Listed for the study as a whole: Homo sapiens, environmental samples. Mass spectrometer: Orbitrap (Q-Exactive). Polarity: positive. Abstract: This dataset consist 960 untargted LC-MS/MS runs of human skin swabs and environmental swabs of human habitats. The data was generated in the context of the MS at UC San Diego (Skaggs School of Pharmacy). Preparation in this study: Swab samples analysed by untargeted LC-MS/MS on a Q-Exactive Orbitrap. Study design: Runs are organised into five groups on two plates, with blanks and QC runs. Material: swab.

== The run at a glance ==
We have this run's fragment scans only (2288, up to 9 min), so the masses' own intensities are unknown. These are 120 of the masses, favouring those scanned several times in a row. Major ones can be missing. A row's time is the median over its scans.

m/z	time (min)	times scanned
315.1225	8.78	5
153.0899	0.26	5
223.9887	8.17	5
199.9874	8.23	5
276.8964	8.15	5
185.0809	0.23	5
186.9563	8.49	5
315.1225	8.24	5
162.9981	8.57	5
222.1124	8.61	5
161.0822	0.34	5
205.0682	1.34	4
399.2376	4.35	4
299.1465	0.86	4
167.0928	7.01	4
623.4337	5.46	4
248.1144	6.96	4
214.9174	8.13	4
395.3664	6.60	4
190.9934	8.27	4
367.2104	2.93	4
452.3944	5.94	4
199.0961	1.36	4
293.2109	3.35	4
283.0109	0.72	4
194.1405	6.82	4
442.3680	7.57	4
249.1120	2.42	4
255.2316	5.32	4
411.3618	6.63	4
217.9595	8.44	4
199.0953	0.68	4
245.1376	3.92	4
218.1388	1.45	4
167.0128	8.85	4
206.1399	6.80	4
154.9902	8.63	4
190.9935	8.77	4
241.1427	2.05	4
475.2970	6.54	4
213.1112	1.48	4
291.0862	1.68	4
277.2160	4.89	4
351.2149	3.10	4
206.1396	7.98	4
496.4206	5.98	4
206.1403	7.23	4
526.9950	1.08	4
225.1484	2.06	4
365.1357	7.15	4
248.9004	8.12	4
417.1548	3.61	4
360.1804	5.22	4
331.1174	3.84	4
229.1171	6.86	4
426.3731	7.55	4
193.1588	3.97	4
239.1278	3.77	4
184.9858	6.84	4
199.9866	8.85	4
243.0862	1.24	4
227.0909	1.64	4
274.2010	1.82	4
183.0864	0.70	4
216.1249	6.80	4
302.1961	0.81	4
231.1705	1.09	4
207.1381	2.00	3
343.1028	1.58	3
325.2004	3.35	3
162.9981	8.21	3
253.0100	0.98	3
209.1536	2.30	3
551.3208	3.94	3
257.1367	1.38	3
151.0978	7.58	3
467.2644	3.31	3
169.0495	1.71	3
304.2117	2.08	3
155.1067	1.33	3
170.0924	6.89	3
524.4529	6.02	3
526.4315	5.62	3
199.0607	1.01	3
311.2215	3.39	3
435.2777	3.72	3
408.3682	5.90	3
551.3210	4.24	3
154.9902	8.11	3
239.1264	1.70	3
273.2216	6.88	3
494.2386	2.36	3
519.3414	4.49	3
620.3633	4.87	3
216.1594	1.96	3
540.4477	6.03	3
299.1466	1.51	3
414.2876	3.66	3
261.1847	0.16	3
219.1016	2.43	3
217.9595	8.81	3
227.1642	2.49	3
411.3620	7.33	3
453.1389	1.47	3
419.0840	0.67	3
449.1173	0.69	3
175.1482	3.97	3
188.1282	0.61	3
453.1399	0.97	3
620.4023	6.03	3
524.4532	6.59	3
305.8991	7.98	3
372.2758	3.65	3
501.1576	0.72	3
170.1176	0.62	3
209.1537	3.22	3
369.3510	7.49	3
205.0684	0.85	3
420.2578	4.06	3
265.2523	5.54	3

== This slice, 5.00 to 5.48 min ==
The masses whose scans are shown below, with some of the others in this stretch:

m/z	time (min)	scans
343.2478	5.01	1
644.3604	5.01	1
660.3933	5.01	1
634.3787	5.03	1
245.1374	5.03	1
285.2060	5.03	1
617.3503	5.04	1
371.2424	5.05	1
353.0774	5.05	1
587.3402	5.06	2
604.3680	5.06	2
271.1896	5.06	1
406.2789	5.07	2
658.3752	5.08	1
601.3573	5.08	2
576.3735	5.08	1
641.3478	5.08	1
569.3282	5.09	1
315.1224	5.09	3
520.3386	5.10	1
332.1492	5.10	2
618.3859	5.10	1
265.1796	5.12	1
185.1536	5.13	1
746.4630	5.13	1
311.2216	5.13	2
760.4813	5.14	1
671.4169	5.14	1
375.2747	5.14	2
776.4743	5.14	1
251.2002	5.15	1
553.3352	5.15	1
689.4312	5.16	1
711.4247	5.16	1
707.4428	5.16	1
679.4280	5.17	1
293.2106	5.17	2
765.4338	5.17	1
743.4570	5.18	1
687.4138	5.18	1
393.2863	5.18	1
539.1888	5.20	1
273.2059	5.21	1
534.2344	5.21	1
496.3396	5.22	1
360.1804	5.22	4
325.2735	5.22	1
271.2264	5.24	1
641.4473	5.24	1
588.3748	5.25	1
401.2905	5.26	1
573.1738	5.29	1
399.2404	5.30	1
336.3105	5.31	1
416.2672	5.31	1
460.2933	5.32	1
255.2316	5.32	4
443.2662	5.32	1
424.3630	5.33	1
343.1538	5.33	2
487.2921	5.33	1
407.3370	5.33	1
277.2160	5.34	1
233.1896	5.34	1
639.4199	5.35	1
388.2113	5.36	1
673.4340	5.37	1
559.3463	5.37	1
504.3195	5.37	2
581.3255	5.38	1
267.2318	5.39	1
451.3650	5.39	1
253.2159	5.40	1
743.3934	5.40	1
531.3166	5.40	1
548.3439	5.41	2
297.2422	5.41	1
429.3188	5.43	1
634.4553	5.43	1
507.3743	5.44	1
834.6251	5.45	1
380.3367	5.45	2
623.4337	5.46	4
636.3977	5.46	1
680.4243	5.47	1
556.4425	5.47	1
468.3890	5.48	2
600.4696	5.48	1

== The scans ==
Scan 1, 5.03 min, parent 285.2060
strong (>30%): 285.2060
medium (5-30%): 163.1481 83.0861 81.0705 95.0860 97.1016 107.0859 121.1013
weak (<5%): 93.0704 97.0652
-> Level 3: related to the [M+H-H2O]+ ion of Brassylic acid, O=C(O)CCCCCCCCCCCC(=O)O, with +C3H6O (+58.0419 Da). Ion formula C16H29O4+.
Annotated peaks:
285.2060 C16H29O4+ precursor
163.1481 C12H19+
107.0859 C8H11+
97.1016 C7H13+
97.0652 C6H9O+
95.0860 C7H11+
93.0704 C7H9+
83.0861 C6H11+
81.0705 C6H9+

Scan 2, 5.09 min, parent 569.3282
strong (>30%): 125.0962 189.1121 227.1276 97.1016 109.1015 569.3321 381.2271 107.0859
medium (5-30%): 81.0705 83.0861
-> Small ions: 109.1015 C8H13+, 107.0859 C8H11+, 97.1016 C7H13+, 83.0861 C6H11+, 81.0705 C6H9+.

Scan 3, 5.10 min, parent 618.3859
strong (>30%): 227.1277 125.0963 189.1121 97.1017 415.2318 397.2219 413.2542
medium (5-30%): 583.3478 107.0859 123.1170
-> Best ion formula, uncertain: C31H56NO11+.
Annotated peaks:
583.3478 C31H51O10+ (H2O + NH3 lost)
415.2318 C21H35O8+
413.2542 C22H37O7+
397.2219 C21H33O7+
227.1277 C12H19O4+
189.1121 C9H17O4+
123.1170 C9H15+
107.0859 C8H11+
97.1017 C7H13+

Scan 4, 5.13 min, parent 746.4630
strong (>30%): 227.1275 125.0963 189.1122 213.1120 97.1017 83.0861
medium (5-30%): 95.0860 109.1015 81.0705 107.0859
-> Small ions: 109.1015 C8H13+, 107.0859 C8H11+, 97.1017 C7H13+, 95.0860 C7H11+, 83.0861 C6H11+, 81.0705 C6H9+. Formula candidates: C45H64NO8+, score 0.33.

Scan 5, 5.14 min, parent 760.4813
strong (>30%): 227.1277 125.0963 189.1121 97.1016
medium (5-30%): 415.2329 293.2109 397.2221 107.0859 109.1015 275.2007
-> Ion C39H70NO13+, likely [M+NH4]+ of C39H66O13; structure open. Estimated probability 0.87.
Annotated peaks:
415.2329 C21H35O8+
397.2221 C21H33O7+
293.2109 C18H29O3+
275.2007 C18H27O2+
227.1277 C12H19O4+
189.1121 C9H17O4+
109.1015 C8H13+
107.0859 C8H11+
97.1016 C7H13+

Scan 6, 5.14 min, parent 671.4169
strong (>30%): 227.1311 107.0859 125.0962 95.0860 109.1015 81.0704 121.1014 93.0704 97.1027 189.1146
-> Small ions: 109.1015 C8H13+, 107.0859 C8H11+, 95.0860 C7H11+, 93.0704 C7H9+, 81.0704 C6H9+.

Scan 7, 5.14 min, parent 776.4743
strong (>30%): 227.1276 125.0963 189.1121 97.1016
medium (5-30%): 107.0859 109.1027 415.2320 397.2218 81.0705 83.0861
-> Best ion formula, uncertain: C39H70NO14+. This scan alone may not settle the call. Estimated probability 0.69.
Annotated peaks:
415.2320 C21H35O8+
397.2218 C21H33O7+
227.1276 C12H19O4+
189.1121 C9H17O4+
107.0859 C8H11+
97.1016 C7H13+
83.0861 C6H11+
81.0705 C6H9+

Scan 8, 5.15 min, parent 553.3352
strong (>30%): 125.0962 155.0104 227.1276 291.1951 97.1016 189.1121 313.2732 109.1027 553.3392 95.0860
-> Small ions: 97.1016 C7H13+, 95.0860 C7H11+.

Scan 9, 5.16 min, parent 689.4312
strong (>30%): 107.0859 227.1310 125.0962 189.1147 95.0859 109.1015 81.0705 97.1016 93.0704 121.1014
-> Small ions: 109.1015 C8H13+, 107.0859 C8H11+, 97.1016 C7H13+, 95.0859 C7H11+, 93.0704 C7H9+, 81.0705 C6H9+.

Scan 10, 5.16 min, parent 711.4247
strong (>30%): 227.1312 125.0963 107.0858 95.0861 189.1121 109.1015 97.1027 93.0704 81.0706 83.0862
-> Small ions: 109.1015 C8H13+, 107.0858 C8H11+, 95.0861 C7H11+, 93.0704 C7H9+, 83.0862 C6H11+, 81.0706 C6H9+.

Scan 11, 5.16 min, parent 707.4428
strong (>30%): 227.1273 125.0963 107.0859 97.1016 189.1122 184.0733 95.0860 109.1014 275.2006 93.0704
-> Small ions: 109.1014 C8H13+, 107.0859 C8H11+, 97.1016 C7H13+, 95.0860 C7H11+, 93.0704 C7H9+.

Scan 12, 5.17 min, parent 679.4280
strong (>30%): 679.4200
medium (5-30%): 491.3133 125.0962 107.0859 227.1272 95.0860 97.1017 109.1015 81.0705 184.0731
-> Small ions: 109.1015 C8H13+, 107.0859 C8H11+, 97.1017 C7H13+, 95.0860 C7H11+, 81.0705 C6H9+.

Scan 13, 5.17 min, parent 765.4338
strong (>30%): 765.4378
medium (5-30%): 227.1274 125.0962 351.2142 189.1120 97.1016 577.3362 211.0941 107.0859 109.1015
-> Elutes with scan 5, and the two masses fit one molecule, C39H66O13, as [M+NH4]+ there and [M+Na]+ here. From this scan alone: Small ions: 109.1015 C8H13+, 107.0859 C8H11+, 97.1016 C7H13+.

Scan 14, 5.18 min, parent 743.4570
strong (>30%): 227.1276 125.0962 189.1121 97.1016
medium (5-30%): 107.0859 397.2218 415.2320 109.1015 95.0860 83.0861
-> Appears at about the same time as scan 5, and the two masses fit one molecule, C39H66O13, as [M+NH4]+ there and [M+H]+ here. So this ion is probably C39H67O13+.
Annotated peaks:
415.2320 C21H35O8+
397.2218 C21H33O7+
227.1276 C12H19O4+
189.1121 C9H17O4+
109.1015 C8H13+
107.0859 C8H11+
97.1016 C7H13+
95.0860 C7H11+
83.0861 C6H11+

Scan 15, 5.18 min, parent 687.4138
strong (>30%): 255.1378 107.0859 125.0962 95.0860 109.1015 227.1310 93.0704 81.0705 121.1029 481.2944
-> Small ions: 109.1015 C8H13+, 107.0859 C8H11+, 95.0860 C7H11+, 93.0704 C7H9+, 81.0705 C6H9+.

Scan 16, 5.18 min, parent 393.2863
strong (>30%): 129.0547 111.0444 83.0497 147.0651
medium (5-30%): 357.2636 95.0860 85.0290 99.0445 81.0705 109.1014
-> Best ion formula, uncertain: C20H41O7+. This scan alone may not settle the call. Estimated probability 0.55.
Annotated peaks:
357.2636 C20H37O5+ (2 H2O lost)
147.0651 C6H11O4+
129.0547 C6H9O3+
111.0444 C6H7O2+
109.1014 C8H13+
99.0445 C5H7O2+
95.0860 C7H11+
85.0290 C4H5O2+
83.0497 C5H7O+
81.0705 C6H9+
Possible structures for C20H40O7 [M+H]+ (probability):
0.29 2-[2-[2-[2-(2-decoxyethoxy)ethoxy]ethoxy]ethoxy]acetic acid, CCCCCCCCCCOCCOCCOCCOCCOCC(=O)O
0.71 other

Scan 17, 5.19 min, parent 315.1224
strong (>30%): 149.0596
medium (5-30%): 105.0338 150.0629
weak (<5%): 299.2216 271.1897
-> Likely Diethylene glycol dibenzoate, O=C(OCCOCCOC(=O)c1ccccc1)c1ccccc1 or a close isomer (C18H18O5, [M+H]+). Estimated probability 0.89.
Annotated peaks:
149.0596 C9H9O2+
105.0338 C7H5O+
Possible structures for C18H18O5 [M+H]+ (probability):
0.42 Diethylene glycol dibenzoate, O=C(OCCOCCOC(=O)c1ccccc1)c1ccccc1
0.58 other

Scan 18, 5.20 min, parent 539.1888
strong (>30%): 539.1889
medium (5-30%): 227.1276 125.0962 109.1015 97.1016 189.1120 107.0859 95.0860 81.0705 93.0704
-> Ion C27H32NaO10+, likely [M+Na]+ of C27H32O10; structure open. Another ion of the same compound would help confirm this. Estimated probability 0.87.
Annotated peaks:
539.1889 C27H32NaO10+ precursor
227.1276 C12H19O4+
189.1120 C9H17O4+
109.1015 C8H13+
107.0859 C8H11+
97.1016 C7H13+
95.0860 C7H11+
93.0704 C7H9+
81.0705 C6H9+

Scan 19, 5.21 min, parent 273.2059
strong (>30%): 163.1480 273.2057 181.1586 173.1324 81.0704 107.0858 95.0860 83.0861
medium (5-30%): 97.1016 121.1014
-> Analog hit: Brassylic acid | O=C(O)CCCCCCCCCCCC(=O)O | [M+H]+ | delta +28.0313 | +C2H4. So [M+H]+ of C15H28O4. Most simply C2H4 more (chain two carbons longer, or two methyls), position undetermined. The scaffold is a hypothesis.
Annotated peaks:
273.2057 C15H29O4+ precursor
181.1586 C12H21O+ (C3H8O3 lost)
173.1324 C13H17+
163.1480 C12H19+
107.0858 C8H11+
97.1016 C7H13+
95.0860 C7H11+
83.0861 C6H11+
81.0704 C6H9+

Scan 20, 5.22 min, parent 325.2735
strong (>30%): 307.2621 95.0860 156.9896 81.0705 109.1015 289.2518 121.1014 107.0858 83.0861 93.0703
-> Ion C20H37O3+, likely [M+H]+ of C20H36O3; structure open. Estimated probability 0.86.
Annotated peaks:
307.2621 C20H35O2+ (H2O lost)
289.2518 C20H33O+ (2 H2O lost)
109.1015 C8H13+
107.0858 C8H11+
95.0860 C7H11+
93.0703 C7H9+
83.0861 C6H11+
81.0705 C6H9+

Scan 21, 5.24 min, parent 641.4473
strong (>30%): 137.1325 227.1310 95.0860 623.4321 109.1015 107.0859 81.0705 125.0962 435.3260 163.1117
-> [M+H]+ of C32H64O12; a weak lead is CCCCCCCCCCCC(=O)OCCOCCOCCOCCOCCOCCOCCOCCOCCOCCO or something close to it. This scan alone may not settle the call. Estimated probability 0.62.
Annotated peaks:
163.1117 C11H15O+
137.1325 C10H17+
109.1015 C8H13+
107.0859 C8H11+
95.0860 C7H11+
81.0705 C6H9+

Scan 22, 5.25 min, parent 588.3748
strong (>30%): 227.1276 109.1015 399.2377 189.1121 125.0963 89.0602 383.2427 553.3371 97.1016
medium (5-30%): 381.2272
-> Best ion formula, uncertain: C30H54NO10+.
Annotated peaks:
553.3371 C30H49O9+ (H2O + NH3 lost)
399.2377 C21H35O7+
383.2427 C21H35O6+
381.2272 C21H33O6+
227.1276 C12H19O4+
189.1121 C9H17O4+
109.1015 C8H13+
97.1016 C7H13+
89.0602 C4H9O2+

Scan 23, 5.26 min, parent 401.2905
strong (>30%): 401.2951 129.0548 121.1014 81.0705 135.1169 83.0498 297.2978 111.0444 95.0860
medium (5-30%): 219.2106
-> Formula candidates: C22H41O6+, score 0.84. The first would be C22H40O6 as [M+H]+. Assuming C22H41O6+: fragment formulas: 219.2106 C16H27+, 135.1169 C10H15+, 129.0548 C6H9O3+, 111.0444 C6H7O2+, 95.0860 C7H11+, 83.0498 C5H7O+, 81.0705 C6H9+.

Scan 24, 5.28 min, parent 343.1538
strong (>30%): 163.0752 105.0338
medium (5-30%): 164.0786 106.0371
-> Tentatively Di(propylene glycol) dibenzoate, CC(COCC(C)OC(=O)c1ccccc1)OC(=O)c1ccccc1 (C20H22O5, [M+H]+). Estimated probability 0.61. Class: Benzene and substituted derivatives.
Annotated peaks:
163.0752 C10H11O2+
105.0338 C7H5O+
Possible structures for C20H22O5 [M+H]+ (probability):
0.61 Di(propylene glycol) dibenzoate, CC(COCC(C)OC(=O)c1ccccc1)OC(=O)c1ccccc1
0.11 2-(2-benzoyloxypropoxy)propyl benzoate, CC(COC(=O)c1ccccc1)OCC(C)OC(=O)c1ccccc1
0.10 3-(3-benzoyloxypropoxy)propyl benzoate, O=C(OCCCOCCCOC(=O)c1ccccc1)c1ccccc1
0.09 2-(1-benzoyloxypropan-2-yloxy)propyl benzoate, CC(COC(=O)c1ccccc1)OC(C)COC(=O)c1ccccc1
0.09 other

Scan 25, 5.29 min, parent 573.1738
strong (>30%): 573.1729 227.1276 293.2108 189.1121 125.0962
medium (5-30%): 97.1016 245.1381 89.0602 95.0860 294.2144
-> Ion C30H30NaO10+, likely [M+Na]+ of C30H30O10; structure open. Another ion of the same compound would help confirm this. Estimated probability 0.77.
Annotated peaks:
573.1729 C30H30NaO10+ precursor
245.1381 C12H21O5+
227.1276 C12H19O4+
189.1121 C9H17O4+
97.1016 C7H13+
95.0860 C7H11+
89.0602 C4H9O2+

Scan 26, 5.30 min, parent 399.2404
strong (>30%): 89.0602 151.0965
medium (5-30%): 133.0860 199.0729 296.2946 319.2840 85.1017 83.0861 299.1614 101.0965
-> [M+H]+ of C18H38O7S; a weak lead is 2-[2-(2-dodecoxyethoxy)ethoxy]ethyl hydrogen sulfate, CCCCCCCCCCCCOCCOCCOCCOS(=O)(=O)O or something close to it. Estimated probability 0.61. Class: Organic sulfuric acids and derivatives.
Annotated peaks:
319.2840 C18H39O4+ (SO3 lost)
151.0965 C6H15O4+
133.0860 C6H13O3+
101.0965 C6H13O+
89.0602 C4H9O2+
85.1017 C6H13+
83.0861 C6H11+

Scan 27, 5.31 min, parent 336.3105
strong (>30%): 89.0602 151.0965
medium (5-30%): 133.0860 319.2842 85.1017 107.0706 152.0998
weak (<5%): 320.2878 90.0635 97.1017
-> Likely Triethylene Glycol Monododecyl Ether, CCCCCCCCCCCCOCCOCCOCCO or a close isomer (C18H38O4, [M+NH4]+). Estimated probability 0.72.
Annotated peaks:
319.2842 C18H39O4+ (NH3 lost)
151.0965 C6H15O4+
107.0706 C4H11O3+
85.1017 C6H13+

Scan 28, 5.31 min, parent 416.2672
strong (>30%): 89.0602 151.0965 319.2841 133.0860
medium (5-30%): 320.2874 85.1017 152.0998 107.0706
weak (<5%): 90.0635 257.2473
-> Comes out with scan 26, and together they fit one molecule, C18H38O7S, as [M+H]+ there and [M+NH4]+ here. Likely 2-[2-(2-dodecoxyethoxy)ethoxy]ethyl hydrogen sulfate, CCCCCCCCCCCCOCCOCCOCCOS(=O)(=O)O or a close isomer (C18H38O7S, [M+NH4]+). Estimated probability 0.70.
Annotated peaks:
319.2841 C18H39O4+ (H3NO3S lost)
257.2473 C16H33O2+
151.0965 C6H15O4+
133.0860 C6H13O3+
107.0706 C4H11O3+
89.0602 C4H9O2+
85.1017 C6H13+

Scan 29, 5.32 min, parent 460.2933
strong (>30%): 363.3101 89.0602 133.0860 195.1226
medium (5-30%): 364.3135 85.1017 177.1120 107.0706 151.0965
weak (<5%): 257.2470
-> Likely CCCCCCCCCCCCOCCOCCOCCOCCOS(=O)(=O)O or a close isomer (C20H42O8S, [M+NH4]+). Estimated probability 0.75. Class: Organic sulfuric acids and derivatives.
Annotated peaks:
363.3101 C20H43O5+ (H3NO3S lost)
257.2470 C16H33O2+
195.1226 C8H19O5+
177.1120 C8H17O4+
151.0965 C6H15O4+
133.0860 C6H13O3+
107.0706 C4H11O3+
89.0602 C4H9O2+
85.1017 C6H13+

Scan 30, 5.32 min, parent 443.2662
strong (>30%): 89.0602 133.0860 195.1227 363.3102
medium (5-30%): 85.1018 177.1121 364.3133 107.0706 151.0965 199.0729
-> Comes out with scan 29, and together they fit one molecule, C20H42O8S, as [M+NH4]+ there and [M+H]+ here. Likely CCCCCCCCCCCCOCCOCCOCCOCCOS(=O)(=O)O or a close isomer (C20H42O8S, [M+H]+). Estimated probability 0.73.
Annotated peaks:
363.3102 C20H43O5+ (SO3 lost)
195.1227 C8H19O5+
177.1121 C8H17O4+
151.0965 C6H15O4+
133.0860 C6H13O3+
107.0706 C4H11O3+
89.0602 C4H9O2+
85.1018 C6H13+

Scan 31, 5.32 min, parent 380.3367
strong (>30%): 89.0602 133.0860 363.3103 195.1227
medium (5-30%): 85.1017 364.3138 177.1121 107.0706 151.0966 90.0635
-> Likely 3,6,9,12-Tetraoxatetracosan-1-ol, CCCCCCCCCCCCOCCOCCOCCOCCO or a close isomer (C20H42O5, [M+NH4]+). Estimated probability 0.82.
Annotated peaks:
363.3103 C20H43O5+ (NH3 lost)
195.1227 C8H19O5+
151.0966 C6H15O4+
107.0706 C4H11O3+
85.1017 C6H13+

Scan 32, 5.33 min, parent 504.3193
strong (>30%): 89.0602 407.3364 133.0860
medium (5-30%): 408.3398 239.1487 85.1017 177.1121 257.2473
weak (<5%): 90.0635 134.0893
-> Likely C12-alkyl-5-ethoxy-sulfate, CCCCCCCCCCCCOCCOCCOCCOCCOCCOS(=O)(=O)O or a close isomer (C22H46O9S, [M+NH4]+). Estimated probability 0.74.
Annotated peaks:
407.3364 C22H47O6+ (H3NO3S lost)
257.2473 C16H33O2+
239.1487 C10H23O6+
177.1121 C8H17O4+
133.0860 C6H13O3+
89.0602 C4H9O2+
85.1017 C6H13+

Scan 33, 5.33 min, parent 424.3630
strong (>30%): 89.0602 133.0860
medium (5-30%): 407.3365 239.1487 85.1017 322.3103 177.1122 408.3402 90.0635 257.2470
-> Likely Laureth-5, CCCCCCCCCCCCOCCOCCOCCOCCOCCO or a close isomer (C22H46O6, [M+NH4]+). Estimated probability 0.72.
Annotated peaks:
407.3365 C22H47O6+ (NH3 lost)
322.3103 C21H40NO+
239.1487 C10H23O6+
85.1017 C6H13+

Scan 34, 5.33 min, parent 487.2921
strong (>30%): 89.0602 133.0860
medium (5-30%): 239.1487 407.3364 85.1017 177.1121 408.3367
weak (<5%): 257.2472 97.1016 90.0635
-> Appears at about the same time as scan 32, and the two masses fit one molecule, C22H46O9S, as [M+NH4]+ there and [M+H]+ here. [M+H]+ of C22H46O9S; a weak lead is C12-alkyl-5-ethoxy-sulfate, CCCCCCCCCCCCOCCOCCOCCOCCOCCOS(=O)(=O)O or something close to it. Estimated probability 0.62.
Annotated peaks:
407.3364 C22H47O6+ (SO3 lost)
257.2472 C16H33O2+
239.1487 C10H23O6+
177.1121 C8H17O4+
133.0860 C6H13O3+
97.1016 C7H13+
89.0602 C4H9O2+
85.1017 C6H13+

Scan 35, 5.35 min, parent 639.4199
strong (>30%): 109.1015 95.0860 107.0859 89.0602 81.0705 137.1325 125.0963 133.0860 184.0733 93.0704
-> Small ions: 137.1325 C10H17+, 133.0860 C6H13O3+, 109.1015 C8H13+, 107.0859 C8H11+, 95.0860 C7H11+, 93.0704 C7H9+, 89.0602 C4H9O2+, 81.0705 C6H9+.

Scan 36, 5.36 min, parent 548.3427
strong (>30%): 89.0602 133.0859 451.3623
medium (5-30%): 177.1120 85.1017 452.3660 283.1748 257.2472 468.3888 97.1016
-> [M+NH4]+ of C24H50O10S; a weak lead is CCCCCCCCCCCCOCCOCCOCCOCCOCCOCCOS(=O)(=O)O or something close to it. Estimated probability 0.68. Class: Organic sulfuric acids and derivatives.
Annotated peaks:
451.3623 C24H51O7+ (H3NO3S lost)
283.1748 C12H27O7+
257.2472 C16H33O2+
177.1120 C8H17O4+
133.0859 C6H13O3+
97.1016 C7H13+
89.0602 C4H9O2+
85.1017 C6H13+

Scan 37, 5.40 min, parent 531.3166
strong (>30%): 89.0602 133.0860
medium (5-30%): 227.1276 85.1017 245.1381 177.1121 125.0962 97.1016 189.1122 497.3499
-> Appears at about the same time as scan 36, and together they fit one molecule, C24H50O10S, as [M+NH4]+ there and [M+H]+ here. [M+H]+ of C24H50O10S; a weak lead is CCCCCCCCCCCCOCCOCCOCCOCCOCCOCCOS(=O)(=O)O or something close to it. Estimated probability 0.57.
Annotated peaks:
245.1381 C12H21O5+
227.1276 C12H19O4+
189.1122 C9H17O4+
177.1121 C8H17O4+
133.0860 C6H13O3+
97.1016 C7H13+
89.0602 C4H9O2+
85.1017 C6H13+

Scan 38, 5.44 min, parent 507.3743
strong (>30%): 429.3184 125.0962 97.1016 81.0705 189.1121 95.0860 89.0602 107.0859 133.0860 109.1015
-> Small ions: 133.0860 C6H13O3+, 109.1015 C8H13+, 107.0859 C8H11+, 97.1016 C7H13+, 95.0860 C7H11+, 89.0602 C4H9O2+, 81.0705 C6H9+.

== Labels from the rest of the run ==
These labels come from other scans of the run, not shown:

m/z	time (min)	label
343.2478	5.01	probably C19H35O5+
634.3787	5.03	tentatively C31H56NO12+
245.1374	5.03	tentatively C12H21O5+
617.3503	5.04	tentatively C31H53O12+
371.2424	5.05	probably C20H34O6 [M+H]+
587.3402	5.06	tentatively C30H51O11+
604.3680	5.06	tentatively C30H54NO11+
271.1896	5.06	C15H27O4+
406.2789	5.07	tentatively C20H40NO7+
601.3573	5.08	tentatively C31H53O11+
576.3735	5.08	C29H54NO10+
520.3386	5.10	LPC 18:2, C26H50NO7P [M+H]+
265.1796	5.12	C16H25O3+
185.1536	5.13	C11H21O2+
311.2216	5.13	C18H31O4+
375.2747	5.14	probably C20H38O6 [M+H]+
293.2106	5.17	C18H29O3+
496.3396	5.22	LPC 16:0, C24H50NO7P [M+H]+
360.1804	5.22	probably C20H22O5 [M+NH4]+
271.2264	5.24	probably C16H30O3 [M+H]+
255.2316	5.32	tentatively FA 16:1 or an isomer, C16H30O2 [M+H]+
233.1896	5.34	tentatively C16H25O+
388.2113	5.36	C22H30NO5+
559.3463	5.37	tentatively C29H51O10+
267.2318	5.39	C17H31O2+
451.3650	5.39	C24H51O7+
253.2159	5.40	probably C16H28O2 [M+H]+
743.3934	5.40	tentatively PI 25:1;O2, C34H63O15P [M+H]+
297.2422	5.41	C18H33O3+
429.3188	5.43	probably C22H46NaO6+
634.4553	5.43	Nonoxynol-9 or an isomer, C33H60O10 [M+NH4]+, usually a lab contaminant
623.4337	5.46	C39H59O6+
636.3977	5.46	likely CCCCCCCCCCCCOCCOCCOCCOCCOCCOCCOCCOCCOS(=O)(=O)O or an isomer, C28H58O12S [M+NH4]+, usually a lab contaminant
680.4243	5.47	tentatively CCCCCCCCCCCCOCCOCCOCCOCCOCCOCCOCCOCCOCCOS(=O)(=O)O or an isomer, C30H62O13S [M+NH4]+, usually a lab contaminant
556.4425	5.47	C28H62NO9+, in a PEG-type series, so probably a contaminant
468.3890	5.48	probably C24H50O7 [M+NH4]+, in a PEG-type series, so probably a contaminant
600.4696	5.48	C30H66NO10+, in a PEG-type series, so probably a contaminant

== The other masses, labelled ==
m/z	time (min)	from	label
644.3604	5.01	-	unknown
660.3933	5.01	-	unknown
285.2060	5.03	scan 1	C16H29O4+
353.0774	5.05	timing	probably [M+K]+ of the molecule that gives 315.1224 (likely Diethylene glycol dibenzoate or an isomer), usually a lab contaminant
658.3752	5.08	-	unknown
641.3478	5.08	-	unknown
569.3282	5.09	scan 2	unknown
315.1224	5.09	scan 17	likely Diethylene glycol dibenzoate or an isomer, C18H18O5 [M+H]+, usually a lab contaminant
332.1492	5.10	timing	probably [M+NH4]+ of the molecule that gives 315.1224 (likely Diethylene glycol dibenzoate or an isomer), usually a lab contaminant
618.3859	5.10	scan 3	tentatively C31H56NO11+
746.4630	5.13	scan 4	unknown
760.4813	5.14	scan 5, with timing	probably [M+NH4]+ of the molecule that gives 743.4570 (C39H66O13)
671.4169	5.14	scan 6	unknown
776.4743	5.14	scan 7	tentatively C39H70NO14+
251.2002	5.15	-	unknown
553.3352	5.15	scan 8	unknown
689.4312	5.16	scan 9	unknown
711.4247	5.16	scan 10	unknown
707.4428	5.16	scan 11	unknown
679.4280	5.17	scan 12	unknown
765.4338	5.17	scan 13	unknown
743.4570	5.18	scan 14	probably C39H66O13 [M+H]+
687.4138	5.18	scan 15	unknown
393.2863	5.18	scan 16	tentatively C20H41O7+
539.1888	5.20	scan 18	probably C27H32O10 [M+Na]+
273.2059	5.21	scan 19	probably C15H28O4 [M+H]+
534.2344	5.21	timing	probably [M+NH4]+ of the molecule that gives 539.1888 (C27H32O10)
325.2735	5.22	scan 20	probably C20H36O3 [M+H]+
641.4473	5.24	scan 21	tentatively CCCCCCCCCCCC(=O)OCCOCCOCCOCCOCCOCCOCCOCCOCCOCCO or an isomer, C32H64O12 [M+H]+, usually a lab contaminant
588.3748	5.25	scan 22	tentatively C30H54NO10+
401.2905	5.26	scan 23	unknown
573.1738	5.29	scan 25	probably C30H30O10 [M+Na]+
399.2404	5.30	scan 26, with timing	probably [M+H]+ of the molecule that gives 416.2672 (C18H38O7S), usually a lab contaminant
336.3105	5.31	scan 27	likely Triethylene Glycol Monododecyl Ether or an isomer, C18H38O4 [M+NH4]+, usually a lab contaminant
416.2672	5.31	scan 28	likely 2-[2-(2-dodecoxyethoxy)ethoxy]ethyl hydrogen sulfate or an isomer, C18H38O7S [M+NH4]+, usually a lab contaminant
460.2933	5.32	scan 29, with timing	probably [M+NH4]+ of the molecule that gives 443.2662 (likely CCCCCCCCCCCCOCCOCCOCCOCCOS(=O)(=O)O or an isomer), usually a lab contaminant
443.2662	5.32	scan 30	likely CCCCCCCCCCCCOCCOCCOCCOCCOS(=O)(=O)O or an isomer, C20H42O8S [M+H]+, usually a lab contaminant
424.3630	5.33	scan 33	likely Laureth-5 or an isomer, C22H46O6 [M+NH4]+, usually a lab contaminant
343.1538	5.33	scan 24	tentatively Di(propylene glycol) dibenzoate, C20H22O5 [M+H]+, usually a lab contaminant
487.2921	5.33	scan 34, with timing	probably [M+H]+ of the molecule that gives 504.3195 (likely C12-alkyl-5-ethoxy-sulfate or an isomer), usually a lab contaminant
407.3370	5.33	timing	probably [M+H]+ of the molecule that gives 424.3630 (likely Laureth-5 or an isomer), usually a lab contaminant
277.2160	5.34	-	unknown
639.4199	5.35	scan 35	unknown
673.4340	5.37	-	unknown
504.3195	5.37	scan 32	likely C12-alkyl-5-ethoxy-sulfate or an isomer, C22H46O9S [M+NH4]+, usually a lab contaminant
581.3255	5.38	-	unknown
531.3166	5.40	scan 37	tentatively CCCCCCCCCCCCOCCOCCOCCOCCOCCOCCOS(=O)(=O)O or an isomer, C24H50O10S [M+H]+, usually a lab contaminant
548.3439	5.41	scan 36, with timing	probably [M+NH4]+ of the molecule that gives 531.3166 (tentatively CCCCCCCCCCCCOCCOCCOCCOCCOCCOCCOS(=O)(=O)O or an isomer), usually a lab contaminant
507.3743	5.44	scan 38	unknown
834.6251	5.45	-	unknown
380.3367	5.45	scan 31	likely 3,6,9,12-Tetraoxatetracosan-1-ol or an isomer, C20H42O5 [M+NH4]+, usually a lab contaminant

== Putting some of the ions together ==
- At 5.09 min, 3 masses probably come from one molecule, likely Diethylene glycol dibenzoate or an isomer (C18H18O5), usually a lab contaminant: 315.1224 [M+H]+, 332.1492 [M+NH4]+ and 353.0774 [M+K]+.
- At 5.18 min, 2 masses probably come from one molecule, C39H66O13: 743.4570 [M+H]+ and 760.4813 [M+NH4]+.
- At 5.20 min, 2 masses probably come from one molecule, C27H32O10: 539.1888 [M+Na]+ and 534.2344 [M+NH4]+.
- At 5.31 min, 2 masses probably come from one molecule, likely 2-[2-(2-dodecoxyethoxy)ethoxy]ethyl hydrogen sulfate or an isomer (C18H38O7S), usually a lab contaminant: 416.2672 [M+NH4]+ and 399.2404 [M+H]+.
- At 5.32 min, 2 masses probably come from one molecule, likely CCCCCCCCCCCCOCCOCCOCCOCCOS(=O)(=O)O or an isomer (C20H42O8S), usually a lab contaminant: 443.2662 [M+H]+ and 460.2933 [M+NH4]+.
- At 5.33 min, 2 masses probably come from one molecule, likely Laureth-5 or an isomer (C22H46O6), usually a lab contaminant: 424.3630 [M+NH4]+ and 407.3370 [M+H]+.
- At 5.37 min, 2 masses probably come from one molecule, likely C12-alkyl-5-ethoxy-sulfate or an isomer (C22H46O9S), usually a lab contaminant: 504.3195 [M+NH4]+ and 487.2921 [M+H]+.
- At 5.40 min, 2 masses probably come from one molecule, tentatively CCCCCCCCCCCCOCCOCCOCCOCCOCCOCCOS(=O)(=O)O or an isomer (C24H50O10S), usually a lab contaminant: 531.3166 [M+H]+ and 548.3439 [M+NH4]+.